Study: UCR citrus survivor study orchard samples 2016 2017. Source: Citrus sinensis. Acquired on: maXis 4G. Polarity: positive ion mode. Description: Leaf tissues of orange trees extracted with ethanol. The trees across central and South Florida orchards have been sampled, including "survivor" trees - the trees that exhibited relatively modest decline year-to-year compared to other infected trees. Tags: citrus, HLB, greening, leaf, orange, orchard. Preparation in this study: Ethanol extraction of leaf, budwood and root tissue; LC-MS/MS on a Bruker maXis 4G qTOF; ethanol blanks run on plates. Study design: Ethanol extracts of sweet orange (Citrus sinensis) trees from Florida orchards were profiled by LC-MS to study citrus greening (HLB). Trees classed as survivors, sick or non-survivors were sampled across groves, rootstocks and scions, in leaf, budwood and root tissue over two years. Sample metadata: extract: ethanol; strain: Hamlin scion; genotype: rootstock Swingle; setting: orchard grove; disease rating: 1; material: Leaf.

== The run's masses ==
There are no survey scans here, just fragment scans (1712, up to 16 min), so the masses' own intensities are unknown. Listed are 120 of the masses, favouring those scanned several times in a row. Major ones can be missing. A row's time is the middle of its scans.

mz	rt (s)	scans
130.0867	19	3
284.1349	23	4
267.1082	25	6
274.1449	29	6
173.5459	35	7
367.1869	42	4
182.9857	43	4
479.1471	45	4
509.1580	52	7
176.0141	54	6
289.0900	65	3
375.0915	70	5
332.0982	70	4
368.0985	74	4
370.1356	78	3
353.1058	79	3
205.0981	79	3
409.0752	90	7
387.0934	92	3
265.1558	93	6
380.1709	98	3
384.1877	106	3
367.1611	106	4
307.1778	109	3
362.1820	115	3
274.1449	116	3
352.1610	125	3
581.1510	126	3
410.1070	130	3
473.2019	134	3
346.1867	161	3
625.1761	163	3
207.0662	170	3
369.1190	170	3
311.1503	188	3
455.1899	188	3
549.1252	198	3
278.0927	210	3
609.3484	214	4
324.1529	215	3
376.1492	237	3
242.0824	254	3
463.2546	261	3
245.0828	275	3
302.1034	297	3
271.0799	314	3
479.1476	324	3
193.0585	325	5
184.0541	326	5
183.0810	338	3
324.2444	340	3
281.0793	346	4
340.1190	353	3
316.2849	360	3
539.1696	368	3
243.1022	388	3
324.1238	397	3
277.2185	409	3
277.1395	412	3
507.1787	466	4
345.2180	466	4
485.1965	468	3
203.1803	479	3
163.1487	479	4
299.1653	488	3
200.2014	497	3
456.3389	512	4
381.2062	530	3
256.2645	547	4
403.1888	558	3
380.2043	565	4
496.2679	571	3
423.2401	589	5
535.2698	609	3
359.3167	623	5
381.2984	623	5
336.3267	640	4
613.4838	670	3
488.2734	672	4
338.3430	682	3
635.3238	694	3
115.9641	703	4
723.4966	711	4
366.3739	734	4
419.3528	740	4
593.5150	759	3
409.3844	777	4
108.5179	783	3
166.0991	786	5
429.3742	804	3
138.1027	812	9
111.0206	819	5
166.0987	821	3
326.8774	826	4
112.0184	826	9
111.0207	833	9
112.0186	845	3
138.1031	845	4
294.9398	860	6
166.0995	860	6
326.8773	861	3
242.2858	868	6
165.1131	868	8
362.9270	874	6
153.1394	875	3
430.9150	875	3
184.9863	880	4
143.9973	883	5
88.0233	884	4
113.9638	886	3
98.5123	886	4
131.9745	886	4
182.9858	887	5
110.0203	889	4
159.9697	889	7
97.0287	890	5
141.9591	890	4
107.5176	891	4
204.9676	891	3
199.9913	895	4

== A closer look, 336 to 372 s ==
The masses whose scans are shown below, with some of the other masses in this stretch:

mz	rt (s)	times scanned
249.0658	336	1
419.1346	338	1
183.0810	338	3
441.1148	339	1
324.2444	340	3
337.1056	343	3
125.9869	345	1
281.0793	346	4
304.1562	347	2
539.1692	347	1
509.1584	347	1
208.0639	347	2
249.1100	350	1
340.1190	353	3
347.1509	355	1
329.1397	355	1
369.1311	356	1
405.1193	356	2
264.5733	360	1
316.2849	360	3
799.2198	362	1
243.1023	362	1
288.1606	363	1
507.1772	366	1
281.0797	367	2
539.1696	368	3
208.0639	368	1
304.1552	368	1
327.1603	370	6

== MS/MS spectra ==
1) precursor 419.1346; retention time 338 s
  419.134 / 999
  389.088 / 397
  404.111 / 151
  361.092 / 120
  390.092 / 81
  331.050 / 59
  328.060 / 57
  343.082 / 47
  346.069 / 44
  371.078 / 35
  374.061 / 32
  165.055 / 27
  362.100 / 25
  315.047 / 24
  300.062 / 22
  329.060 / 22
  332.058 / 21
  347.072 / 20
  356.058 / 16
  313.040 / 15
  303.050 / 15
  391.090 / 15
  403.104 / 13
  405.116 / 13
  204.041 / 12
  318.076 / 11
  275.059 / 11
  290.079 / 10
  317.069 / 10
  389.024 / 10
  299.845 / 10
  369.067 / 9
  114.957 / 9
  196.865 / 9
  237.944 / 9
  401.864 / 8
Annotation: [M+H]+ of C21H22O9; a weak lead is 7-Hydroxy-3,3',4',5,6,8-hexamethoxyflavone, COc1ccc(-c2oc3c(OC)c(O)c(OC)c(OC)c3c(=O)c2OC)cc1OC or something close to it. (p = 0.53). Likely class: Flavonoids.
Assigned peaks:
  419.134 = precursor
  389.088 = C19H17O9+ (loss of C2H6)
  371.078 = C19H15O8+
  361.092 = C18H17O8+ (loss of C3H6O)
  343.082 = C18H15O7+ (loss of C3H8O2)
  315.047 = C16H11O7+ (loss of C5H12O2)
  165.055 = C9H9O3+

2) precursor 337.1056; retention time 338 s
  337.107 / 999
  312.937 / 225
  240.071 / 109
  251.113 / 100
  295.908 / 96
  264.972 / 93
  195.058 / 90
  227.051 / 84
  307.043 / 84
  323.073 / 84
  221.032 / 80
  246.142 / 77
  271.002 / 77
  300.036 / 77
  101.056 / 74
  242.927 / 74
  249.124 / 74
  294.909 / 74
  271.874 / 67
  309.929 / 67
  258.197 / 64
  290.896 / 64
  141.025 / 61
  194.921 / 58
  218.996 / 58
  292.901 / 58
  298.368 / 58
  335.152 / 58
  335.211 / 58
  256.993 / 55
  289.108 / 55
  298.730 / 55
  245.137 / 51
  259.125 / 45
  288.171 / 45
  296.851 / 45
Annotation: The ion is C18H18NaO5+. Another ion of the same compound would help confirm this.

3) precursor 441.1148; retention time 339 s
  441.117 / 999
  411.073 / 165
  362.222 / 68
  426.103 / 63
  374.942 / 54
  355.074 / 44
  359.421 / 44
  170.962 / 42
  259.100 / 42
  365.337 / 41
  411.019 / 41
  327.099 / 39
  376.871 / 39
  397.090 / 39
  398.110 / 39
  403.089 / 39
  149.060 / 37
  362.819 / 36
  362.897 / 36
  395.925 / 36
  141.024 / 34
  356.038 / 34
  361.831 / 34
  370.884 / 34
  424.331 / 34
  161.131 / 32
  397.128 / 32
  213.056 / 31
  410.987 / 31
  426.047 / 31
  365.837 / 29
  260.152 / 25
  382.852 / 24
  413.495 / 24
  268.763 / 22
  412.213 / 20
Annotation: Comes out with scan 1, and together they fit one molecule, C21H22O9, as [M+H]+ there and [M+Na]+ here. So this ion is probably C21H22NaO9+.

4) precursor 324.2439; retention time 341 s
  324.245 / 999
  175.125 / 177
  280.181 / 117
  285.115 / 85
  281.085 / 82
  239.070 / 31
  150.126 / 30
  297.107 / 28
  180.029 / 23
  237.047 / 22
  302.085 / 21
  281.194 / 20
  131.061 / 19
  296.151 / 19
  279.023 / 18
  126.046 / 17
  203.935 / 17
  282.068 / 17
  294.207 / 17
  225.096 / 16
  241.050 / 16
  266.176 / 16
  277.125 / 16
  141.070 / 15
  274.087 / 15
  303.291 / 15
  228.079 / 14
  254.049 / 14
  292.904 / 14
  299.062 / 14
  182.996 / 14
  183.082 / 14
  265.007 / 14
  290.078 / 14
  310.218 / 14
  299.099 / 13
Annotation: Tentative composition C21H30N3+.

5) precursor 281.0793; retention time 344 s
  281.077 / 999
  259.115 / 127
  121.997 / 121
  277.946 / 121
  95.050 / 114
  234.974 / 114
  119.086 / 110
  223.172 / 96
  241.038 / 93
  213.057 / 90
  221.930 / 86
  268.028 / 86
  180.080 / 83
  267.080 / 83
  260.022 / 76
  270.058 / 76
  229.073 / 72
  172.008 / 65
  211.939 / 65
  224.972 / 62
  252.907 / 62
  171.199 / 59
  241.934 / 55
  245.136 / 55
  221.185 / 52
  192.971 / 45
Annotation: Tentative composition C15H14NaO4+. A better scan would help confirm this.

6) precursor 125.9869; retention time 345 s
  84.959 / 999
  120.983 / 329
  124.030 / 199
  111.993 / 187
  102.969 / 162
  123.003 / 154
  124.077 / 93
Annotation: Likely inorganic or metal-containing ion. (p = 0.80)

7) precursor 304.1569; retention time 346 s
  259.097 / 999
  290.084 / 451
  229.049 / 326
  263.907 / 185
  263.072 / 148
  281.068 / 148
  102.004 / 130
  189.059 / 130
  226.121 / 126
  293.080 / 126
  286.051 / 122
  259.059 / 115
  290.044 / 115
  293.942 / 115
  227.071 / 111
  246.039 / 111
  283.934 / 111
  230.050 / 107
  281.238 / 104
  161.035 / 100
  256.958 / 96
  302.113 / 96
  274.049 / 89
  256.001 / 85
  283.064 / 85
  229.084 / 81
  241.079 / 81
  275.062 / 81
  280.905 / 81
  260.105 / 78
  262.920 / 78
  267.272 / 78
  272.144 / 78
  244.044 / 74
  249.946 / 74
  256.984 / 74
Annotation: Tentative composition C17H22NO4+. A better scan would help confirm this. Much of the strong signal is not assigned to this ion.

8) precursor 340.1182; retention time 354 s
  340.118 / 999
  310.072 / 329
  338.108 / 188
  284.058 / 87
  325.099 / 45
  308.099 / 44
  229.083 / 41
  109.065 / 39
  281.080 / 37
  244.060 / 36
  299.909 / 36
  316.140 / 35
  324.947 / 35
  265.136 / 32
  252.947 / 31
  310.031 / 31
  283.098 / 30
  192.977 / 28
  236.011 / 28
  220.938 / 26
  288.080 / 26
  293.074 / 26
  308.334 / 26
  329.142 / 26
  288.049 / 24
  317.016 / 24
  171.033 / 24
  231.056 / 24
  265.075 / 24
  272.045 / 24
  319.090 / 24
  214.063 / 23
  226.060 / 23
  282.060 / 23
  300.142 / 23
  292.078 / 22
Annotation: Tentative composition C19H18NO5+. A better scan would help confirm this.

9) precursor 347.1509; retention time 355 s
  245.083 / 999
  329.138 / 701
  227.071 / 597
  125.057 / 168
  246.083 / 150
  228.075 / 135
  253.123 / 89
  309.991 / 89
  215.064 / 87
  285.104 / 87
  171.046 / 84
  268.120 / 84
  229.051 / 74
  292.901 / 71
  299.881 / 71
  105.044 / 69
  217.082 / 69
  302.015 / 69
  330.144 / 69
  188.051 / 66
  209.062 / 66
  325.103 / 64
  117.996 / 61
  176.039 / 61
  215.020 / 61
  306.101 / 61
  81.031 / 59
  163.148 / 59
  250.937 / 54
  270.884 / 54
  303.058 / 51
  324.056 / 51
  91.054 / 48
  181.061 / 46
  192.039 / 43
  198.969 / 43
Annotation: The ion is C19H23O6+. A better scan would help confirm this.

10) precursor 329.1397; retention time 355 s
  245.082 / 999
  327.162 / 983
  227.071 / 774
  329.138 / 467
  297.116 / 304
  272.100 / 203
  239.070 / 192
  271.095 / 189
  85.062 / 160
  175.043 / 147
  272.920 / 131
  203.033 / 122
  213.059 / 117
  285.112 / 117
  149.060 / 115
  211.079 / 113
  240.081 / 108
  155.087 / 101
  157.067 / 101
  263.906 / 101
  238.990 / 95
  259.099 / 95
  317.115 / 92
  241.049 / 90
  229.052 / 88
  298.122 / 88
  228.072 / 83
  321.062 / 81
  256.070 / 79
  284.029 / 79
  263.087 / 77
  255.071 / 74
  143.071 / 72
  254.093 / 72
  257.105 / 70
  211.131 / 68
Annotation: The ion is C19H21O5+. A better scan would help confirm this.

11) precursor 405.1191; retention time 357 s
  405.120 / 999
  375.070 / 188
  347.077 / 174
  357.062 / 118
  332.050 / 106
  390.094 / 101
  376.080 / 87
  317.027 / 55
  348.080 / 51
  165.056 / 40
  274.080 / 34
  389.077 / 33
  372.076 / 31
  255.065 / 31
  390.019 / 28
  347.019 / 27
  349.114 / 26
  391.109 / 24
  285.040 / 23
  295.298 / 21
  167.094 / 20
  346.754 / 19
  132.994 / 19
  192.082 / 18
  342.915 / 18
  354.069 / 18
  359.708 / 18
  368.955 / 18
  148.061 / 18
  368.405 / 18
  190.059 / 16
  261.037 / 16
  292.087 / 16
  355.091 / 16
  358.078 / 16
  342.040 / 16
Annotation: Ion C20H21O9+, likely [M+H]+ of C20H20O9; structure open. (p = 0.90). Likely class: Flavonoids.
Possible structures for C20H20O9 [M+H]+ (probability):
  5,4'-Dihydroxy-3,6,7,8,3'-pentamethoxyflavone, COc1cc(-c2oc3c(OC)c(OC)c(OC)c(O)c3c(=O)c2OC)ccc1O 0.14
  COc1ccc(-c2oc3c(OC)c(OC)c(O)c(O)c3c(=O)c2OC)cc1OC 0.09
  5,3'-dihydroxy-3,6,7,8,4'-pentamethoxyflavone, COc1ccc(-c2oc3c(OC)c(OC)c(OC)c(O)c3c(=O)c2OC)cc1O 0.06
  3,5-dihydroxy-6,7,8,3',4'-pentamethoxyflavone, COc1ccc(-c2oc3c(OC)c(OC)c(OC)c(O)c3c(=O)c2O)cc1OC 0.05
  COc1cc(-c2oc3c(OC)c(OC)c(O)c(OC)c3c(=O)c2OC)ccc1O 0.05
  none of these 0.61
Assigned peaks:
  405.120 = precursor
  375.070 = C18H15O9+ (loss of C2H6)
  357.062 = C18H13O8+
  347.077 = C17H15O8+ (loss of C3H6O)
  317.027 = C15H9O8+ (loss of C5H12O)
  285.040 = C15H9O6+ (loss of C5H12O3)
  261.037 = C13H9O6+ (loss of C7H12O3)
  255.065 = C15H11O4+ (loss of C5H10O5)
  165.056 = C9H9O3+

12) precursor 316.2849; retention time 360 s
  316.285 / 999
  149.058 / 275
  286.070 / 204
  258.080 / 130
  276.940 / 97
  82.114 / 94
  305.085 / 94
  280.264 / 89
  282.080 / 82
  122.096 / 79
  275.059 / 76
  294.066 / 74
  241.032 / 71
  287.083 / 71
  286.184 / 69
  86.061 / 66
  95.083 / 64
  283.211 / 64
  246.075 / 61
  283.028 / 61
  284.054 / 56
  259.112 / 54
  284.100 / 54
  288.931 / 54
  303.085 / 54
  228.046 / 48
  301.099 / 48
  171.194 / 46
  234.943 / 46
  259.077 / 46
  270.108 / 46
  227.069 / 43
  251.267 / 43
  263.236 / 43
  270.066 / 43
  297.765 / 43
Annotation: Tentative composition C18H38NO3+. A better scan would help confirm this.

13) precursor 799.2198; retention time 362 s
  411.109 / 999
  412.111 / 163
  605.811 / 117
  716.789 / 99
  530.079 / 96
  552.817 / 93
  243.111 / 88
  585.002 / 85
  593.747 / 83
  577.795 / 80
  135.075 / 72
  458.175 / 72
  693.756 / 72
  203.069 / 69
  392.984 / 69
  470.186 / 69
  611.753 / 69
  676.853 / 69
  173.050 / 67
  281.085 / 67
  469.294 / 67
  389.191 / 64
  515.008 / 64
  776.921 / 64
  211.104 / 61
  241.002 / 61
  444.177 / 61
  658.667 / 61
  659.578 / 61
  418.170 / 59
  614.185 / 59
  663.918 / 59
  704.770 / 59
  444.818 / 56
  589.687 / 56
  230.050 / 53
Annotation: The ion is C40H40NaO16+. A better scan would help confirm this. (p = 0.96).
Possible structures for C20H20O8 [2M+Na]+ (probability):
  5-Demethylnobiletin, COc1ccc(-c2cc(=O)c3c(O)c(OC)c(OC)c(OC)c3o2)cc1OC 0.12
  none of these 0.88

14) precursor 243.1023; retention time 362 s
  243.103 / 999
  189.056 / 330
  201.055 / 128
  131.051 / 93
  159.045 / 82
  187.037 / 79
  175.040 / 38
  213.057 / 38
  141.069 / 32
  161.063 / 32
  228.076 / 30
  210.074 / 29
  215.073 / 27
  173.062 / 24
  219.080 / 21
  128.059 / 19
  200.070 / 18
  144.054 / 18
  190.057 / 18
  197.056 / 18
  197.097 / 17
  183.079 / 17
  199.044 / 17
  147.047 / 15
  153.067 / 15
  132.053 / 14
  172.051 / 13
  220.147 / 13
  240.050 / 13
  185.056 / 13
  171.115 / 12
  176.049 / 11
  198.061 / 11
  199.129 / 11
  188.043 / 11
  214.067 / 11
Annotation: The ion is C15H15O3+. A better scan would help confirm this. (p = 0.97).
Possible structures for C15H16O4 [M+H-H2O]+ (probability):
  Auraptenol, C=C(C)C(O)Cc1c(OC)ccc2ccc(=O)oc12 0.17
  Micromarin F, COc1ccc2ccc(=O)oc2c1CC=C(C)CO 0.08
  none of these 0.75
Assigned peaks:
  243.103 = precursor
  201.055 = C12H9O3+ (loss of C3H6)
  197.097 = C14H13O+ (loss of CH2O2)
  189.056 = C11H9O3+ (loss of C4H6)
  183.079 = C13H11O+ (loss of C2H4O2)
  175.040 = C10H7O3+ (loss of C5H8)
  159.045 = C10H7O2+ (loss of C5H8O)
  141.069 = C11H9+ (loss of C4H6O3)

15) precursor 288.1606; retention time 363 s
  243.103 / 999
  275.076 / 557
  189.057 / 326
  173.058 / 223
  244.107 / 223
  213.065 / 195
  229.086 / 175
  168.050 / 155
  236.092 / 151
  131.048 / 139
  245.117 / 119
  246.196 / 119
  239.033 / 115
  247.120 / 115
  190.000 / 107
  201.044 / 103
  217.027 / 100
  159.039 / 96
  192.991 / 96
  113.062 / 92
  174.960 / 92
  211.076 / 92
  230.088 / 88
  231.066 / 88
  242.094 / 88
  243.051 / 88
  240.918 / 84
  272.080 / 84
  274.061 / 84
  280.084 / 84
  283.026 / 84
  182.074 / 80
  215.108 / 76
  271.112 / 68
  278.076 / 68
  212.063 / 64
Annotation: Ion C17H22NO3+, likely [M+H]+ of C17H21NO3; structure open.

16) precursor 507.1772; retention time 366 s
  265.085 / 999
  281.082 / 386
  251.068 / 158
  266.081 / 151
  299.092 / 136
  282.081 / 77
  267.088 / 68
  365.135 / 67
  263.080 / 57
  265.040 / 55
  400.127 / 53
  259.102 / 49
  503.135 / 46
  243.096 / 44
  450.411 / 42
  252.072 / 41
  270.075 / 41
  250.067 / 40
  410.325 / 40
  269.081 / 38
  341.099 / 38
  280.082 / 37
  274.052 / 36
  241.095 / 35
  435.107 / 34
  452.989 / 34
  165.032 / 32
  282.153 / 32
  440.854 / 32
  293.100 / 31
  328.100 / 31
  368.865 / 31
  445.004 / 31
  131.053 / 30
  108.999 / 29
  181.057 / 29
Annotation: Tentative composition C30H28NaO6+. A better scan would help confirm this. (p = 0.84).
Assigned peaks:
  299.092 = C17H15O5+
  281.082 = C17H13O4+

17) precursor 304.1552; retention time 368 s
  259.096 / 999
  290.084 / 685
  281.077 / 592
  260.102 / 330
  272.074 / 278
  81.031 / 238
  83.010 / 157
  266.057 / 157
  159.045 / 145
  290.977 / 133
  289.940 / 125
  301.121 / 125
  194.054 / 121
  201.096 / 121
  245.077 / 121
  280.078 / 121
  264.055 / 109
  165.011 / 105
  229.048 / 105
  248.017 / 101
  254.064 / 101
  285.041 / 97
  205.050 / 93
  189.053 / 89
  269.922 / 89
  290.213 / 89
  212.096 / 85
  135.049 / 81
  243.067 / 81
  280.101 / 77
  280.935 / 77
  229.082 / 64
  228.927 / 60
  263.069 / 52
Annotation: Tentative composition C17H22NO4+. A better scan would help confirm this. Much of the strong signal is not assigned to this ion.

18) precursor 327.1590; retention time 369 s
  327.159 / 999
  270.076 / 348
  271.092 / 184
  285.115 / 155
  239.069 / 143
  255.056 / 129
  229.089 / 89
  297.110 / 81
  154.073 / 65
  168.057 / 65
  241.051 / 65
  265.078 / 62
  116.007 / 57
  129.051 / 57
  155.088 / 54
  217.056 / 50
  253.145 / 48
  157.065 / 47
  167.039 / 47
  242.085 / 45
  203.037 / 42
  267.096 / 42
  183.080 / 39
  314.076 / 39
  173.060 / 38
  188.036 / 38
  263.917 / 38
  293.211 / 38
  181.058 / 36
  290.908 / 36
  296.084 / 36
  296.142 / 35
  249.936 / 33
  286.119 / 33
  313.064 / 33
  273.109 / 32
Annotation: Tentative composition C20H23O4+. A better scan would help confirm this.

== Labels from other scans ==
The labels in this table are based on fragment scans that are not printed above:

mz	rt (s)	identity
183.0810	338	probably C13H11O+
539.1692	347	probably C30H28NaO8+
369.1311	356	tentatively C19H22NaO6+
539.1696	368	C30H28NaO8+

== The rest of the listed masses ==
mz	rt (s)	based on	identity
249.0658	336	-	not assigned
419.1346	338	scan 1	tentatively 7-Hydroxy-3,3',4',5,6,8-hexamethoxyflavone or an isomer, C21H22O9 [M+H]+
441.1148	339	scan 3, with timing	probably [M+Na]+ of the molecule that gives 419.1346 (tentatively 7-Hydroxy-3,3',4',5,6,8-hexamethoxyflavone or an isomer)
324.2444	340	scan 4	tentatively C21H30N3+
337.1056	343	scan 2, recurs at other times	probably C18H18NaO5+ (perhaps background, or a peak's tail)
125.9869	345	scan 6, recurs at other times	probably an inorganic or metal-containing ion (perhaps background, or a peak's tail)
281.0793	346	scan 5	tentatively C15H14NaO4+
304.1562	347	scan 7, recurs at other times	tentatively C17H22NO4+ (the spectrum may be mixed) (perhaps background, or a peak's tail)
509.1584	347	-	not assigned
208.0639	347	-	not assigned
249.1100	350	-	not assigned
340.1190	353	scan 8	tentatively C19H18NO5+
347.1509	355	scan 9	probably C19H23O6+
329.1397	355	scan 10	probably C19H21O5+
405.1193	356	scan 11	probably C20H20O9 [M+H]+
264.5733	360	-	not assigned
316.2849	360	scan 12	tentatively C18H38NO3+
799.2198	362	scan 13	probably C40H40NaO16+
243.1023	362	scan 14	probably C15H15O3+
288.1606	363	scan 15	probably C17H21NO3 [M+H]+
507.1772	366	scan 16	tentatively C30H28NaO6+
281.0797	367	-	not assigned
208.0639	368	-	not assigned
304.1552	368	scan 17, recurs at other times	tentatively C17H22NO4+ (the spectrum may be mixed) (perhaps background, or a peak's tail)
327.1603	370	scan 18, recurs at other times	tentatively C20H23O4+ (perhaps background, or a peak's tail)

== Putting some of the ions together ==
- At 338 s, 2 masses probably come from one molecule, tentatively 7-Hydroxy-3,3',4',5,6,8-hexamethoxyflavone or an isomer (C21H22O9): 419.1346 [M+H]+ and 441.1148 [M+Na]+.